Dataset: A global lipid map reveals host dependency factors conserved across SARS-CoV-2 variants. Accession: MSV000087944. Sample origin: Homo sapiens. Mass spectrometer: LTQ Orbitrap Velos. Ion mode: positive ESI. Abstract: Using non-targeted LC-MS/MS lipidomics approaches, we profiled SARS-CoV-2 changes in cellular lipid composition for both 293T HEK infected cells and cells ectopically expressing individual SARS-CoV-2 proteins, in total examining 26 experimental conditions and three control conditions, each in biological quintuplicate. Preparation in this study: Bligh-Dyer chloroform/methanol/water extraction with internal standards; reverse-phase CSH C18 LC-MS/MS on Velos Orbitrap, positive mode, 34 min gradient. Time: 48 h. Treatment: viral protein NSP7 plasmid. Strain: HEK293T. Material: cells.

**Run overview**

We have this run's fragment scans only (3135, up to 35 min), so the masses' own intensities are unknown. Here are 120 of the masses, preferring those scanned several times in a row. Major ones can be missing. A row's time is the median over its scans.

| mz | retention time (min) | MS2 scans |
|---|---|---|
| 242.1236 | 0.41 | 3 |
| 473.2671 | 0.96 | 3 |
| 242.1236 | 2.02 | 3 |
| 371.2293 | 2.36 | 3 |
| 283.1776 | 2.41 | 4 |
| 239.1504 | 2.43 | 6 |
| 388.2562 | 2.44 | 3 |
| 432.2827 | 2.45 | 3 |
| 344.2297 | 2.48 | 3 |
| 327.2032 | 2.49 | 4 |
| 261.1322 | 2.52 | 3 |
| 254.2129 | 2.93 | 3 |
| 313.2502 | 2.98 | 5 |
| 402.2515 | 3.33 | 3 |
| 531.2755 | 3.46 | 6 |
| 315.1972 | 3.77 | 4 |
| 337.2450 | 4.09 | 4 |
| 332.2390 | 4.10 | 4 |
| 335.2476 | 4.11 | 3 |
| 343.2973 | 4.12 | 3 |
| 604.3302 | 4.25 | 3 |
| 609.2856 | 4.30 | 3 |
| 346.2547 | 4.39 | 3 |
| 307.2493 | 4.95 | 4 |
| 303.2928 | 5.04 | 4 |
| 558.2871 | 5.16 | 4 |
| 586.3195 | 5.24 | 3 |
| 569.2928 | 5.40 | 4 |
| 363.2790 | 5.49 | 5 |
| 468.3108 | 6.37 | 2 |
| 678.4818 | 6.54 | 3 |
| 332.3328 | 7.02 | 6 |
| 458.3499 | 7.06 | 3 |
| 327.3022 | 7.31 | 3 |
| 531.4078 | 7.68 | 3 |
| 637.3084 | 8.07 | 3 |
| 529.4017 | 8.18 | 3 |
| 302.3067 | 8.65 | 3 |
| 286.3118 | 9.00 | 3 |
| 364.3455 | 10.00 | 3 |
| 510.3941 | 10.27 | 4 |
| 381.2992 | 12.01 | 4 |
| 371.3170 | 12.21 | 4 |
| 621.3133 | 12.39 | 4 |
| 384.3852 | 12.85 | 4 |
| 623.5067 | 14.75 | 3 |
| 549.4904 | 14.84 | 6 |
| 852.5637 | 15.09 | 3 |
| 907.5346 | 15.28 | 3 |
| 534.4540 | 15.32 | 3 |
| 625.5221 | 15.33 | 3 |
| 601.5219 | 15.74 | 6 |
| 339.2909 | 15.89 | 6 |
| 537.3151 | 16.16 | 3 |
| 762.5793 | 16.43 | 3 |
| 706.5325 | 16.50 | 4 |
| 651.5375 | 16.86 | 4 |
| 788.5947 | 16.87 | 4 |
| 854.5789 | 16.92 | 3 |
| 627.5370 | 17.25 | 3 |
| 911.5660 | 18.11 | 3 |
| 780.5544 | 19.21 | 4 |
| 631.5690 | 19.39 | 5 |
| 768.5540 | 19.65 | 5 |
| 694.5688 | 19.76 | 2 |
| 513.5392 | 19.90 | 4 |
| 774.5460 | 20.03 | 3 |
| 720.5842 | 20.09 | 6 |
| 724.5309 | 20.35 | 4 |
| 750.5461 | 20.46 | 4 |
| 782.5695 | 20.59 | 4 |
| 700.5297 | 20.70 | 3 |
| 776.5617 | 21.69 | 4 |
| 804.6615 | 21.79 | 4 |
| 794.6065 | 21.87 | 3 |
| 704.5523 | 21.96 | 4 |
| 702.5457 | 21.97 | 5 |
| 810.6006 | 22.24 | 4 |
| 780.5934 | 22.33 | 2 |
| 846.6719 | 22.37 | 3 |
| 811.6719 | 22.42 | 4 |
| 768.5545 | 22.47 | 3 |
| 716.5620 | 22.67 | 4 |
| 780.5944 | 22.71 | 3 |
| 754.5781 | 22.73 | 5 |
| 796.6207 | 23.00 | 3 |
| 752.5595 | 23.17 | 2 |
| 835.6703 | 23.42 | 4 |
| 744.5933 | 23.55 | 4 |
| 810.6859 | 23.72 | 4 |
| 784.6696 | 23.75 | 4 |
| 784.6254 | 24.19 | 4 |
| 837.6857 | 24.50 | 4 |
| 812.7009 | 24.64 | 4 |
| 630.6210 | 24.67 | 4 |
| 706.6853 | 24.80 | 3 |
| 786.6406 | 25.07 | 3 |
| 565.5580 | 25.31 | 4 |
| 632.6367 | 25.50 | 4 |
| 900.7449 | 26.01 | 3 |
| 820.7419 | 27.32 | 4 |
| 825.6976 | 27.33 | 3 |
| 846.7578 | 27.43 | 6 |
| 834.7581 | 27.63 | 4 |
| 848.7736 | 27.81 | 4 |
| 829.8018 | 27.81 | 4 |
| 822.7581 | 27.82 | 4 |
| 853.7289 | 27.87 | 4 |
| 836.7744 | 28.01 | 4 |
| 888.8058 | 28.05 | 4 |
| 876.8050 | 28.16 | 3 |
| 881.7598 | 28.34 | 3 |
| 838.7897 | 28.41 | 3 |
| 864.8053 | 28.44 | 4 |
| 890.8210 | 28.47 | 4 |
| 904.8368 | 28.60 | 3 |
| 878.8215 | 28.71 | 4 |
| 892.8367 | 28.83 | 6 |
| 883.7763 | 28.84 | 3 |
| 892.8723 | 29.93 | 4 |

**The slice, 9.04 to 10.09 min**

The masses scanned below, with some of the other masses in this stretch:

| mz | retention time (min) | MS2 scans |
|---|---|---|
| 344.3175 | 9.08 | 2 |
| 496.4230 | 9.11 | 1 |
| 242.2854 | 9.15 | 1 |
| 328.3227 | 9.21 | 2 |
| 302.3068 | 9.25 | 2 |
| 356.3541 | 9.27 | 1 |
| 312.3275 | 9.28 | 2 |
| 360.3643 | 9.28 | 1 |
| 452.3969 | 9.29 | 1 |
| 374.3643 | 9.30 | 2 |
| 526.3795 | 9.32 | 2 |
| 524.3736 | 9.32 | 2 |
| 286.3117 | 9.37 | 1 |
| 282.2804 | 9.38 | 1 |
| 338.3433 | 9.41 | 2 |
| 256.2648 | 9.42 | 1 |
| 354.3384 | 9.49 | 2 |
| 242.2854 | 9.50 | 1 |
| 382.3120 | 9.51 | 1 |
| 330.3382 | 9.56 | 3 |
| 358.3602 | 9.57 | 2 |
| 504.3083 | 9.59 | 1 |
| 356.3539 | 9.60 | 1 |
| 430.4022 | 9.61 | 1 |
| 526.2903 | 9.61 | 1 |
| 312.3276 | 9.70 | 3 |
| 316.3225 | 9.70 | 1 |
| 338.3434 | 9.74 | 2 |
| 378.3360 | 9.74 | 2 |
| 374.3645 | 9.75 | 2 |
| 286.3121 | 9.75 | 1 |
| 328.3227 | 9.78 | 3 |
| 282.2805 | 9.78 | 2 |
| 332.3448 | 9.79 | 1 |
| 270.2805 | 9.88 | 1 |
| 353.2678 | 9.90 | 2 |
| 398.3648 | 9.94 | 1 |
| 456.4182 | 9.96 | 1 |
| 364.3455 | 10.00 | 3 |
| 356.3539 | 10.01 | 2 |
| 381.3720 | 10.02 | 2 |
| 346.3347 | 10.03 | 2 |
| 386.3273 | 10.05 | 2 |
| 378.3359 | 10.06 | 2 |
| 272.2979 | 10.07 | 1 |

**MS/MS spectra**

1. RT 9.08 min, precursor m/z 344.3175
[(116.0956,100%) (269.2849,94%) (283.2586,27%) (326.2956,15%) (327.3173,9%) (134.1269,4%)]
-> Ion formula probably C20H42NO3+. Much of the strong signal is not assigned to this ion.

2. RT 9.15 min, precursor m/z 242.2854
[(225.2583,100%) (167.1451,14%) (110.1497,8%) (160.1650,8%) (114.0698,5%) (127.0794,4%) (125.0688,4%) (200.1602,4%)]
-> Ion formula C16H36N+; adduct and structure open.
Annotated peaks: 225.2583 C16H33+ loss of NH3

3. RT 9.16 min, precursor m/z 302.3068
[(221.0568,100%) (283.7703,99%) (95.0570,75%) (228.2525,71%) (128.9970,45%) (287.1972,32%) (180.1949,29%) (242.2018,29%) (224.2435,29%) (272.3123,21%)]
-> Ion formula C18H40NO2+; adduct and structure open. Much of the strong signal is not assigned to this ion.

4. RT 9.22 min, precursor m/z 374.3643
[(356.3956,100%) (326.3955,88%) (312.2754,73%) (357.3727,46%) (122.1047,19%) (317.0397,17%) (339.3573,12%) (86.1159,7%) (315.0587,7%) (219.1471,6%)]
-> Ion formula probably C22H48NO3+. Another ion of the same compound would help confirm this. Much of the strong signal is not assigned to this ion.

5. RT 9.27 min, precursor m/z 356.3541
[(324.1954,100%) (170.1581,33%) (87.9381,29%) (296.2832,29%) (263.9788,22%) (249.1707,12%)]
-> Ion formula probably C22H46NO2+. Much of the strong signal is not assigned to this ion.

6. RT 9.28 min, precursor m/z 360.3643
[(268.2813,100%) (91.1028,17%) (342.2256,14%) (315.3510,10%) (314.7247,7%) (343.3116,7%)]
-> Ion formula C25H46N+; adduct and structure open. A better scan would help confirm this. Much of the strong signal is not assigned to this ion.

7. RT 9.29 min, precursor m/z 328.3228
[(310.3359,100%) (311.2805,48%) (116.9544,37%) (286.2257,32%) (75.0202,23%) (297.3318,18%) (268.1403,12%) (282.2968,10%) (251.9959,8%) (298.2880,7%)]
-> Ion formula probably C20H42NO2+. Much of the strong signal is not assigned to this ion.

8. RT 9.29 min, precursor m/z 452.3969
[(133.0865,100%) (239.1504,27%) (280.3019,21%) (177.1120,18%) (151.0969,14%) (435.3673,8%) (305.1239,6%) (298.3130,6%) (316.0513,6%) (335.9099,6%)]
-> Likely formula C24H50O6 ([M+NH4]+, ion C24H54NO6+). Class: Organooxygen compounds. A better scan would help confirm this.
Annotated peaks: 239.1504 C10H23O6+; 151.0969 C6H15O4+
Structure candidates for C24H50O6 [M+NH4]+, most likely first: 0.47 CCCCCCCCCCCCCCOCCOCCOCCOCCOCCO; 0.53 not listed

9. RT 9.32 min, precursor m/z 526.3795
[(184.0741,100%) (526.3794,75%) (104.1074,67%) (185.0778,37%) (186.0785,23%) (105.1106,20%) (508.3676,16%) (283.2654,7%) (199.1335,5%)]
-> Ion formula C26H55NO7P+; adduct and structure open. Class: Glycerophospholipids. What was isolated is the M+2 isotope of that ion.

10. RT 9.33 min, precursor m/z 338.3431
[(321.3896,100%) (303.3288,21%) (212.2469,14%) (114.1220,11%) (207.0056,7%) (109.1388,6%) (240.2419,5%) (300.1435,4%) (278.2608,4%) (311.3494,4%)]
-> Ion formula probably C22H44NO+. Another ion of the same compound would help confirm this. Much of the strong signal is not assigned to this ion.

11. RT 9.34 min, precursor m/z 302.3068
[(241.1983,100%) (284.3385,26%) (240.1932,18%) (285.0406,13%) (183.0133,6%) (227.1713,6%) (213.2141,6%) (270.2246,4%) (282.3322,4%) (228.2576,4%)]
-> Ion formula C18H40NO2+; adduct and structure open. Much of the strong signal is not assigned to this ion.

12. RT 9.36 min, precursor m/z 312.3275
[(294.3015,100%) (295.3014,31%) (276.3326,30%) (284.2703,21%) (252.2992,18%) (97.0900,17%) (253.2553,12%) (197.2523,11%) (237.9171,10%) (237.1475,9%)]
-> Ion formula probably C20H42NO+. Much of the strong signal is not assigned to this ion.

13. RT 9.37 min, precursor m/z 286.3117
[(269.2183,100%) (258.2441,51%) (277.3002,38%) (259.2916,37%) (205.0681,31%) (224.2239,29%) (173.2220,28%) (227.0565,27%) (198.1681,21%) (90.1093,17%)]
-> Ion formula probably C18H40NO+. A better scan would help confirm this. Much of the strong signal is not assigned to this ion.

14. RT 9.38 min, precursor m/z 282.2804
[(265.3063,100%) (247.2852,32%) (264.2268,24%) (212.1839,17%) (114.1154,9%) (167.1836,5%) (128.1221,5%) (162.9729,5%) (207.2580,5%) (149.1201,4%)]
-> Ion formula probably C18H36NO+. Much of the strong signal is not assigned to this ion.

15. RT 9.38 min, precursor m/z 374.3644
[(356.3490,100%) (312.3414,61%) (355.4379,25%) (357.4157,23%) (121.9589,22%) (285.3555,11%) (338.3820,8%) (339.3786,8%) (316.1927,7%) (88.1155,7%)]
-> Ion formula probably C22H48NO3+.

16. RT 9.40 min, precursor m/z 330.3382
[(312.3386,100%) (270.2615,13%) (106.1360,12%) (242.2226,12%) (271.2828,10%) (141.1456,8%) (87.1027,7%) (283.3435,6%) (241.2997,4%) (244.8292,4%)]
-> Ion formula probably C20H44NO2+. Much of the strong signal is not assigned to this ion.

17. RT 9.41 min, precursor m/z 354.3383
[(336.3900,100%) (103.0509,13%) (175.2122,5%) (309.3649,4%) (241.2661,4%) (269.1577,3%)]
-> Ion formula probably C22H44NO2+. A better scan would help confirm this. Much of the strong signal is not assigned to this ion.

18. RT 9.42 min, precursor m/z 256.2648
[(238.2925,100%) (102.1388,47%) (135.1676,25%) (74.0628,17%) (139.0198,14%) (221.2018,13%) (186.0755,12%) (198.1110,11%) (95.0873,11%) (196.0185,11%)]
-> Ion formula probably C16H34NO+. A better scan would help confirm this. Much of the strong signal is not assigned to this ion.

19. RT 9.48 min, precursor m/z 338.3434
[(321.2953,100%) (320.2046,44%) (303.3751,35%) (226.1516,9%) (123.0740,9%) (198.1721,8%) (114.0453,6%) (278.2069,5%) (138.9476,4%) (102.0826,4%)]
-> Ion formula probably C22H44NO+. A better scan would help confirm this. Much of the strong signal is not assigned to this ion.

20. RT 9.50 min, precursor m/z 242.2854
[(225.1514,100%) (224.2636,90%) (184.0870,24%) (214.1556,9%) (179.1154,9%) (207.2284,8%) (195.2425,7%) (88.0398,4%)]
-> Ion formula C16H36N+; adduct and structure open. Much of the strong signal is not assigned to this ion.

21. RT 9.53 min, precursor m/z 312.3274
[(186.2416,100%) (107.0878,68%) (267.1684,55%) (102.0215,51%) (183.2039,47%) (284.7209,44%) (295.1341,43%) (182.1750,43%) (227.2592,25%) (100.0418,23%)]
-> Ion formula probably C20H42NO+. A better scan would help confirm this. Much of the strong signal is not assigned to this ion.

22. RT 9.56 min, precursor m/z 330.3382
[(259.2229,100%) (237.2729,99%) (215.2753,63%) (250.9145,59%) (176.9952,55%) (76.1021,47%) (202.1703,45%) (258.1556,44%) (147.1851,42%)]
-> Ion formula probably C20H44NO2+. Much of the strong signal is not assigned to this ion.

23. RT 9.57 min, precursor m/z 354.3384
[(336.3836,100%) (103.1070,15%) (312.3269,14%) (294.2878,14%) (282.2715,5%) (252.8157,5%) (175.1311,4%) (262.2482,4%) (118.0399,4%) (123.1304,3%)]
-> Ion formula probably C22H44NO2+. Much of the strong signal is not assigned to this ion.

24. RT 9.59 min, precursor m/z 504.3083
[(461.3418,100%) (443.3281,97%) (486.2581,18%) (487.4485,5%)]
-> Ion formula probably C23H48NNaO7P+. A better scan would help confirm this. Much of the strong signal is not assigned to this ion.

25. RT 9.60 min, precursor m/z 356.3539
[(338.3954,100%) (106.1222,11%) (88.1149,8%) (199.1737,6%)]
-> Ion formula probably C22H46NO2+. Much of the strong signal is not assigned to this ion.

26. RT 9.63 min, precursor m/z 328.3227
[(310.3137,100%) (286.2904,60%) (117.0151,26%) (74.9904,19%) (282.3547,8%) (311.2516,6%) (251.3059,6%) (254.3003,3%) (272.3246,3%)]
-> Ion formula C20H42NO2+; adduct and structure open. Much of the strong signal is not assigned to this ion.

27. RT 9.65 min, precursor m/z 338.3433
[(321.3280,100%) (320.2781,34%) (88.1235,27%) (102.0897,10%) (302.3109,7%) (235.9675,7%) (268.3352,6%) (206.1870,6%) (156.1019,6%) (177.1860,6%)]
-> Ion formula probably C22H44NO+. A better scan would help confirm this. Much of the strong signal is not assigned to this ion.

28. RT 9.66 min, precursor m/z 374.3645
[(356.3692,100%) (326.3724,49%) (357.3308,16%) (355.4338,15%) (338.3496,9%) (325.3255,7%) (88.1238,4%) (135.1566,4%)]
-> Ion formula probably C22H48NO3+. Much of the strong signal is not assigned to this ion.

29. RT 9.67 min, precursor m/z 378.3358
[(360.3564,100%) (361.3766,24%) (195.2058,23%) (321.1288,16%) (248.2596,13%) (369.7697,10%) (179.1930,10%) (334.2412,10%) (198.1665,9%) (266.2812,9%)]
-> Ion formula probably C22H45NNaO2+. Another ion of the same compound would help confirm this. Much of the strong signal is not assigned to this ion.

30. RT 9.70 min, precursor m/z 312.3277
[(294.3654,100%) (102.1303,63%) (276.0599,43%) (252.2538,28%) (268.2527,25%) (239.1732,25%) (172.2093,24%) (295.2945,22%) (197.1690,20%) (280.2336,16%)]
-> Ion formula probably C20H42NO+. A better scan would help confirm this. Much of the strong signal is not assigned to this ion.

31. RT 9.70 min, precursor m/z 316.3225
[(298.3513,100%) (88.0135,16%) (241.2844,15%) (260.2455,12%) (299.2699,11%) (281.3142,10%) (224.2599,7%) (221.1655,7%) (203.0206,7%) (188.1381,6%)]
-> Ion formula probably C19H42NO2+. Much of the strong signal is not assigned to this ion.

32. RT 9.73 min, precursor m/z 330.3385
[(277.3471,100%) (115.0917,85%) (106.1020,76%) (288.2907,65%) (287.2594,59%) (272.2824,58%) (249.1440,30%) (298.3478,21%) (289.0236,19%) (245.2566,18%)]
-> Ion formula probably C20H44NO2+. Much of the strong signal is not assigned to this ion.

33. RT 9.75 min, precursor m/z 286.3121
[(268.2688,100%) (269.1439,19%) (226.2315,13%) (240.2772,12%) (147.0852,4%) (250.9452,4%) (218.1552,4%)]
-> Ion formula probably C18H40NO+. A better scan would help confirm this. Much of the strong signal is not assigned to this ion.

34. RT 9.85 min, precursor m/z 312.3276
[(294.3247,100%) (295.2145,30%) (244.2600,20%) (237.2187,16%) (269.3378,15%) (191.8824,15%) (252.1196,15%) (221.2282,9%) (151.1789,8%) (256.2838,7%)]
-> Ion formula probably C20H42NO+. A better scan would help confirm this. Much of the strong signal is not assigned to this ion.

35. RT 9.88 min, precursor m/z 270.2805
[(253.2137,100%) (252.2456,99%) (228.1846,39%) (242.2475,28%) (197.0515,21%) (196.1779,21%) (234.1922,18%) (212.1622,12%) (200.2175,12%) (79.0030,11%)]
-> Ion formula probably C17H36NO+. A better scan would help confirm this. Much of the strong signal is not assigned to this ion.

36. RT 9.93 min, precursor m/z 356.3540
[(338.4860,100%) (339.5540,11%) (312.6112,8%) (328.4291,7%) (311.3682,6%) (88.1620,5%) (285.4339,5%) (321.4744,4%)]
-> Ion formula probably C22H46NO2+. A better scan would help confirm this. Much of the strong signal is not assigned to this ion.

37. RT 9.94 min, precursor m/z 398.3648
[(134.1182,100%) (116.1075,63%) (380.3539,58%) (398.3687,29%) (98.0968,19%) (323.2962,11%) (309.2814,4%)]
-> A weak lead: FA 18:1 amide of diisopropanolamine, C24H47NO3, [M+H]+.
Annotated peaks: 398.3687 C24H48NO3+ (precursor); 380.3539 C24H46NO2+ loss of H2O; 323.2962 C21H39O2+ loss of C3H9NO; 309.2814 C20H37O2+ loss of C4H11NO; 134.1182 C6H16NO2+; 116.1075 C6H14NO+; 98.0968 C6H12N+

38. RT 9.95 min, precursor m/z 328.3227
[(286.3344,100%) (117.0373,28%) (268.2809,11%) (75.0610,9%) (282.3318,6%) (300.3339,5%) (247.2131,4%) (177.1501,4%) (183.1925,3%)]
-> Ion formula probably C20H42NO2+. Much of the strong signal is not assigned to this ion.

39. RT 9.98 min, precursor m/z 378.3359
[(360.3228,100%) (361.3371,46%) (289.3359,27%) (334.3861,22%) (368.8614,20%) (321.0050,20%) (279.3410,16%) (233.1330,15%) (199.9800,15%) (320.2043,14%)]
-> Ion formula C22H45NNaO2+; adduct and structure open. Another ion of the same compound would help confirm this. Much of the strong signal is not assigned to this ion.

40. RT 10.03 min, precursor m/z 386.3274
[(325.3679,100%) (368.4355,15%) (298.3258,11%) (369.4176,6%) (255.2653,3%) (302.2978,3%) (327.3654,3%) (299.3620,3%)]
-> Ion formula probably C22H44NO4+. A better scan would help confirm this. Much of the strong signal is not assigned to this ion.

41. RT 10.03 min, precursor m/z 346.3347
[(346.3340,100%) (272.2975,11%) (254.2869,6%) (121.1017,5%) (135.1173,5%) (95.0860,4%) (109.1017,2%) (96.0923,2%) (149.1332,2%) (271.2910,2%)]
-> Small ions: 135.1173 C10H15+, 121.1017 C9H13+, 109.1017 C8H13+, 95.0860 C7H11+.

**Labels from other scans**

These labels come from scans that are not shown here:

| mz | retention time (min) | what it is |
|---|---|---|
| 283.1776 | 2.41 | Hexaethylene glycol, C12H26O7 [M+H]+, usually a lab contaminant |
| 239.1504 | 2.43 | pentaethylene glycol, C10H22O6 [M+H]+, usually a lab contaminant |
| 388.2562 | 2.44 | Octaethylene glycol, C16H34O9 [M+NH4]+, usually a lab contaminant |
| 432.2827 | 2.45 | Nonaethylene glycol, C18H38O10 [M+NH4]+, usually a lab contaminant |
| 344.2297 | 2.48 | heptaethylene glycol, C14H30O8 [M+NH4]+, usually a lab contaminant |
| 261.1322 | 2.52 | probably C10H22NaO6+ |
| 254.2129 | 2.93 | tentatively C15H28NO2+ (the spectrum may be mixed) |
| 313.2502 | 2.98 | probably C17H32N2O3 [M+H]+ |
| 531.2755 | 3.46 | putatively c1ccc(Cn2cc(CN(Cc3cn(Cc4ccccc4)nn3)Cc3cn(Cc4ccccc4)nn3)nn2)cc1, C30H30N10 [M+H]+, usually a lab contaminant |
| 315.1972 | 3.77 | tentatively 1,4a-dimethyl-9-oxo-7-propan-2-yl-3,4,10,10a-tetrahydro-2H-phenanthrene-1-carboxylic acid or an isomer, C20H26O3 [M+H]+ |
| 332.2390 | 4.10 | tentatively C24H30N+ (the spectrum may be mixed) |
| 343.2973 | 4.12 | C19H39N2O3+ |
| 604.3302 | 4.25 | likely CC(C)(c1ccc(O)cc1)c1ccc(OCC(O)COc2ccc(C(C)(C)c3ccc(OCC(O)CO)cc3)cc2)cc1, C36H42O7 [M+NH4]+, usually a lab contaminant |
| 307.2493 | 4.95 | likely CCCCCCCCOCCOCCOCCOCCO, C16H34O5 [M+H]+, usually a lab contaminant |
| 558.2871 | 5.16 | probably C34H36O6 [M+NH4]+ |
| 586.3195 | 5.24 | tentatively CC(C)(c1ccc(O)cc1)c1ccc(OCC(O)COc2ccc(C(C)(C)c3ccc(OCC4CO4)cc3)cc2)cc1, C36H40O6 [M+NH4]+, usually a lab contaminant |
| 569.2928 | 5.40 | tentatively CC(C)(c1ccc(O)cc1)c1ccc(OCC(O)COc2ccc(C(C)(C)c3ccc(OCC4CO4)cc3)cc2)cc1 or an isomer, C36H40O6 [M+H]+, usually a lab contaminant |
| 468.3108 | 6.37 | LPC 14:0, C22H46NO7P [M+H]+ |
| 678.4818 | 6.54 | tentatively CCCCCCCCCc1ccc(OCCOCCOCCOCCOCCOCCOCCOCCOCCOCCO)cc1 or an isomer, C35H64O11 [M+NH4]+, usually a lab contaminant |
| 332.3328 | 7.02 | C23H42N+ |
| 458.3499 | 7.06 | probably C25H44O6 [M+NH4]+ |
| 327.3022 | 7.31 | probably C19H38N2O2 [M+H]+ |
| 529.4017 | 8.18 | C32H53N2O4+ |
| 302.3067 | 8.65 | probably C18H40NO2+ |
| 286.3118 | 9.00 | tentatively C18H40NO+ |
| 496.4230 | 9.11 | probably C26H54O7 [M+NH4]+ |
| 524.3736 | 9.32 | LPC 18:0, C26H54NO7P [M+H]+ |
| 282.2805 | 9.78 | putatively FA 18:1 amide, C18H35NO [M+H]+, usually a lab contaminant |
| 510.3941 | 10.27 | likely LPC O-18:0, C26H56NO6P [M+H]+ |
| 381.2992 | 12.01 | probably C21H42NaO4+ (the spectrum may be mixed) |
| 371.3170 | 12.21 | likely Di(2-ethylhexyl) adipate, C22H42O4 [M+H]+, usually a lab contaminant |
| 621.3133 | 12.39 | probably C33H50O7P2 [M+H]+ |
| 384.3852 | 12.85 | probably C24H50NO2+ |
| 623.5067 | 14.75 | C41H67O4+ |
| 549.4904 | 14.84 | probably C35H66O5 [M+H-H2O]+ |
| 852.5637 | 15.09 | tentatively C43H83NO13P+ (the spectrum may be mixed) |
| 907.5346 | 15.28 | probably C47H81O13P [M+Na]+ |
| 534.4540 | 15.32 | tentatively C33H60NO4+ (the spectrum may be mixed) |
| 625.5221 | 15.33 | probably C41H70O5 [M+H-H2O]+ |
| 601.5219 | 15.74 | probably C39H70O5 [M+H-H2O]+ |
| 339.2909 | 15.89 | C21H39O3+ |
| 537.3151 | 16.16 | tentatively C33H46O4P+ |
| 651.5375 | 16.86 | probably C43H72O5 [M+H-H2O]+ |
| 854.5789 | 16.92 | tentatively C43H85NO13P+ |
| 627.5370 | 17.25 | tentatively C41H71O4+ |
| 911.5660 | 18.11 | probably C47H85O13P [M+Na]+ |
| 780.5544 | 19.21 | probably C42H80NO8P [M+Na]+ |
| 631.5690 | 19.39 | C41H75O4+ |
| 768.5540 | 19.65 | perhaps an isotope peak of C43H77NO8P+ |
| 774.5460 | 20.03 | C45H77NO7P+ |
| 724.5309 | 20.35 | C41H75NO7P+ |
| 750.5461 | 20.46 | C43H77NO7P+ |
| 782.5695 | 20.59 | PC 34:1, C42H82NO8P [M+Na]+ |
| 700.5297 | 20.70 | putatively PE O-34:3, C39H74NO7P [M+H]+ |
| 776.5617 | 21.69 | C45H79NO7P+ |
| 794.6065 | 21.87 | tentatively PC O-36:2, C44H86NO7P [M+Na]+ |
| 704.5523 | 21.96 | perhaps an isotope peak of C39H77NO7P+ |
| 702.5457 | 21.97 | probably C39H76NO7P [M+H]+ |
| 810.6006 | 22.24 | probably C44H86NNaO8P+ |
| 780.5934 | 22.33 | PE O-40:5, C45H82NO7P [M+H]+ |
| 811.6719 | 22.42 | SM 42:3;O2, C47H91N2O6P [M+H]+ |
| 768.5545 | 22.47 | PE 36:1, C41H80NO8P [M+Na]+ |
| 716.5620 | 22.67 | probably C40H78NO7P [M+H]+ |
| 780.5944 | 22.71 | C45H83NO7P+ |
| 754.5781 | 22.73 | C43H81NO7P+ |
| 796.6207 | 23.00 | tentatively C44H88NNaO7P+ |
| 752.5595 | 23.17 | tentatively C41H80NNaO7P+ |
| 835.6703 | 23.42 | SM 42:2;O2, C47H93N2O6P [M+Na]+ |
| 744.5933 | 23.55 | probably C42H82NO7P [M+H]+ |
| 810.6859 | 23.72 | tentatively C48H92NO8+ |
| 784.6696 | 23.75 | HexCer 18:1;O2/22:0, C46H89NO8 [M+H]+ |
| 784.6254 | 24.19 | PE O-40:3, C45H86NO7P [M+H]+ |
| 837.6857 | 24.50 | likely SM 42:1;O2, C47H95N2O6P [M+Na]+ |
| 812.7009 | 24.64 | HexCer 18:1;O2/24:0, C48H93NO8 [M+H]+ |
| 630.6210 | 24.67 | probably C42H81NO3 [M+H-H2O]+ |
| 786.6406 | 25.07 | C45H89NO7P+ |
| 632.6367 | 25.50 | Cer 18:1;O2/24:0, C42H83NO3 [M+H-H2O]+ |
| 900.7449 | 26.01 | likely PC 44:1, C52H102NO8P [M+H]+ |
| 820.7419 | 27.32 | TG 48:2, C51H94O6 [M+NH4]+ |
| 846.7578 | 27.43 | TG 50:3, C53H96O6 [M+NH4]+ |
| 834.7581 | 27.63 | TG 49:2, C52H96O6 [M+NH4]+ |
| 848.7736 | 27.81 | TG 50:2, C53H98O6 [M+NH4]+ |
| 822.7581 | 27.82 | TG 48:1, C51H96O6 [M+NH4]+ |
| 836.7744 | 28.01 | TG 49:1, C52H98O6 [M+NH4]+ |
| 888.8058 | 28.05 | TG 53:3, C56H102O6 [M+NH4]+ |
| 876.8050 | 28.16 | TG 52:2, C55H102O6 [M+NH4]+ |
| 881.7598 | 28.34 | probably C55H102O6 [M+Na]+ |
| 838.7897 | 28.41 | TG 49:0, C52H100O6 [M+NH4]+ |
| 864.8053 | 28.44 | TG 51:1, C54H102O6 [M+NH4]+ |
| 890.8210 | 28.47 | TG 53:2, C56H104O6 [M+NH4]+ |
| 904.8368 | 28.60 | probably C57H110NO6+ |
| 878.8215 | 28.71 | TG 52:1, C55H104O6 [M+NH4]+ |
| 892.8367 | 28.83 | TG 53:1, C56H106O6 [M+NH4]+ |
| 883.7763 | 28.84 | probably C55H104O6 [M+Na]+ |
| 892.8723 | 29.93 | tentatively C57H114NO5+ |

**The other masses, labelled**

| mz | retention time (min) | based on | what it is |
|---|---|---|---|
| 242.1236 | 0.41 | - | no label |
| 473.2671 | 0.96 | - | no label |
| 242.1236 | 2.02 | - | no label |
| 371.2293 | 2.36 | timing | probably [M+H]+ of the molecule that gives 388.2562 (Octaethylene glycol), usually a lab contaminant |
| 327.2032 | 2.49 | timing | probably [M+H]+ of the molecule that gives 344.2297 (heptaethylene glycol), usually a lab contaminant |
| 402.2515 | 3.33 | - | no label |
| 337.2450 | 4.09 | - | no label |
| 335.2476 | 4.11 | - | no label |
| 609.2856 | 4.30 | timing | probably [M+Na]+ of the molecule that gives 604.3302 (C36H42O7), usually a lab contaminant |
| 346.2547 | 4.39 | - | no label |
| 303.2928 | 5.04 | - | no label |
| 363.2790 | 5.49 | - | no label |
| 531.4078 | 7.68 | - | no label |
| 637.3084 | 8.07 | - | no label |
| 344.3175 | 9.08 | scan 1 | tentatively C20H42NO3+ (the spectrum may be mixed) |
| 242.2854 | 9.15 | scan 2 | C16H36N+ |
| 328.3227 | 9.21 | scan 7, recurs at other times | tentatively C20H42NO2+ (the spectrum may be mixed) (perhaps background, or a peak's tail) |
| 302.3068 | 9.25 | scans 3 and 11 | probably C18H40NO2+ (the spectrum may be mixed) |
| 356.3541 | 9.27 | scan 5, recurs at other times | tentatively C22H46NO2+ (the spectrum may be mixed) (perhaps background, or a peak's tail) |
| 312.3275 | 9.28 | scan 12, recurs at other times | tentatively C20H42NO+ (the spectrum may be mixed) (perhaps background, or a peak's tail) |
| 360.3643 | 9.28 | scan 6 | probably C25H46N+ (the spectrum may be mixed) |
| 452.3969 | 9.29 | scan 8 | probably C24H50O6 [M+NH4]+ |
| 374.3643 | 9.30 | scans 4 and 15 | tentatively C22H48NO3+ (the spectrum may be mixed) |
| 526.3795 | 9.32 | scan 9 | perhaps an isotope peak of C26H55NO7P+ |
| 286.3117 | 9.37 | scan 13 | tentatively C18H40NO+ (the spectrum may be mixed) |
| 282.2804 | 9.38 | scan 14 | tentatively C18H36NO+ (the spectrum may be mixed) |
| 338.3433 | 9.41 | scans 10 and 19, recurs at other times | tentatively C22H44NO+ (the spectrum may be mixed) (perhaps background, or a peak's tail) |
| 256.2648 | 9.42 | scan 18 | tentatively C16H34NO+ (the spectrum may be mixed) |
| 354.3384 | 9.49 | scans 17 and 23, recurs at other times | tentatively C22H44NO2+ (the spectrum may be mixed) (perhaps background, or a peak's tail) |
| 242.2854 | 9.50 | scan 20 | probably C16H36N+ (the spectrum may be mixed) |
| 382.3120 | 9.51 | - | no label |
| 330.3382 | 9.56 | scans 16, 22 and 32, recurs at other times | tentatively C20H44NO2+ (the spectrum may be mixed) (perhaps background, or a peak's tail) |
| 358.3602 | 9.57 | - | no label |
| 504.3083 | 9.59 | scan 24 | tentatively C23H48NNaO7P+ (the spectrum may be mixed) |
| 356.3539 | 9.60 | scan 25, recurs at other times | tentatively C22H46NO2+ (the spectrum may be mixed) (perhaps background, or a peak's tail) |
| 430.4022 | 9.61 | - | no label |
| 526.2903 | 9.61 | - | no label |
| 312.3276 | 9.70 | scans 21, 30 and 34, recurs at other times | tentatively C20H42NO+ (the spectrum may be mixed) (perhaps background, or a peak's tail) |
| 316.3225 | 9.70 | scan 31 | tentatively C19H42NO2+ (the spectrum may be mixed) |
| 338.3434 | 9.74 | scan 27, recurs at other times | tentatively C22H44NO+ (the spectrum may be mixed) (perhaps background, or a peak's tail) |
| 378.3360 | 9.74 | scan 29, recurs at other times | tentatively C22H45NNaO2+ (the spectrum may be mixed) (perhaps background, or a peak's tail) |
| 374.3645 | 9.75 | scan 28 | tentatively C22H48NO3+ (the spectrum may be mixed) |
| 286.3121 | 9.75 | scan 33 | tentatively C18H40NO+ (the spectrum may be mixed) |
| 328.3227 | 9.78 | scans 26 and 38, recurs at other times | probably C20H42NO2+ (the spectrum may be mixed) (perhaps background, or a peak's tail) |
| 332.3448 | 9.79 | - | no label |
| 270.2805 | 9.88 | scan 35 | tentatively C17H36NO+ (the spectrum may be mixed) |
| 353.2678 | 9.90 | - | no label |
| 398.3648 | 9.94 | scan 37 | tentatively FA 18:1 amide of diisopropanolamine, C24H47NO3 [M+H]+, usually a lab contaminant |
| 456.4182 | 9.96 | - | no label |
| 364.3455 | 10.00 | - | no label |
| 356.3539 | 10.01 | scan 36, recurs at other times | tentatively C22H46NO2+ (the spectrum may be mixed) (perhaps background, or a peak's tail) |
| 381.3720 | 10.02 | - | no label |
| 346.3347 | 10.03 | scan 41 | no label |
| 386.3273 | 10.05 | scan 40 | tentatively C22H44NO4+ (the spectrum may be mixed) |
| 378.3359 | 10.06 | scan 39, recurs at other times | probably C22H45NNaO2+ (the spectrum may be mixed) (perhaps background, or a peak's tail) |
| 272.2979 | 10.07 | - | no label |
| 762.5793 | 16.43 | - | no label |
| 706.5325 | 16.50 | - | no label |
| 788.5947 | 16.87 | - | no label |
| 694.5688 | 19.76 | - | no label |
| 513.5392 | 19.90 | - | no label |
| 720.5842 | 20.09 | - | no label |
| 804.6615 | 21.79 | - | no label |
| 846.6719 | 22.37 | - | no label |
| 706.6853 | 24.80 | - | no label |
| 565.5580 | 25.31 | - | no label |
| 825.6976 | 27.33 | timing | probably [M+Na]+ of the molecule that gives 820.7419 (TG 48:2) |
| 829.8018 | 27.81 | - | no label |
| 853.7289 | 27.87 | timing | probably [M+Na]+ of the molecule that gives 848.7736 (TG 50:2) |

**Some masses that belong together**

- At 2.44 min, 2 masses probably come from one molecule, Octaethylene glycol (C16H34O9), usually a lab contaminant: 388.2562 [M+NH4]+ and 371.2293 [M+H]+.
- At 2.48 min, 2 masses probably come from one molecule, heptaethylene glycol (C14H30O8), usually a lab contaminant: 344.2297 [M+NH4]+ and 327.2032 [M+H]+.
- At 4.25 min, 2 masses probably come from one molecule, likely CC(C)(c1ccc(O)cc1)c1ccc(OCC(O)COc2ccc(C(C)(C)c3ccc(OCC(O)CO)cc3)cc2)cc1 (C36H42O7), usually a lab contaminant: 604.3302 [M+NH4]+ and 609.2856 [M+Na]+.
- At 27.32 min, 2 masses probably come from one molecule, TG 48:2 (C51H94O6): 820.7419 [M+NH4]+ and 825.6976 [M+Na]+.
- At 27.81 min, 2 masses probably come from one molecule, TG 50:2 (C53H98O6): 848.7736 [M+NH4]+ and 853.7289 [M+Na]+.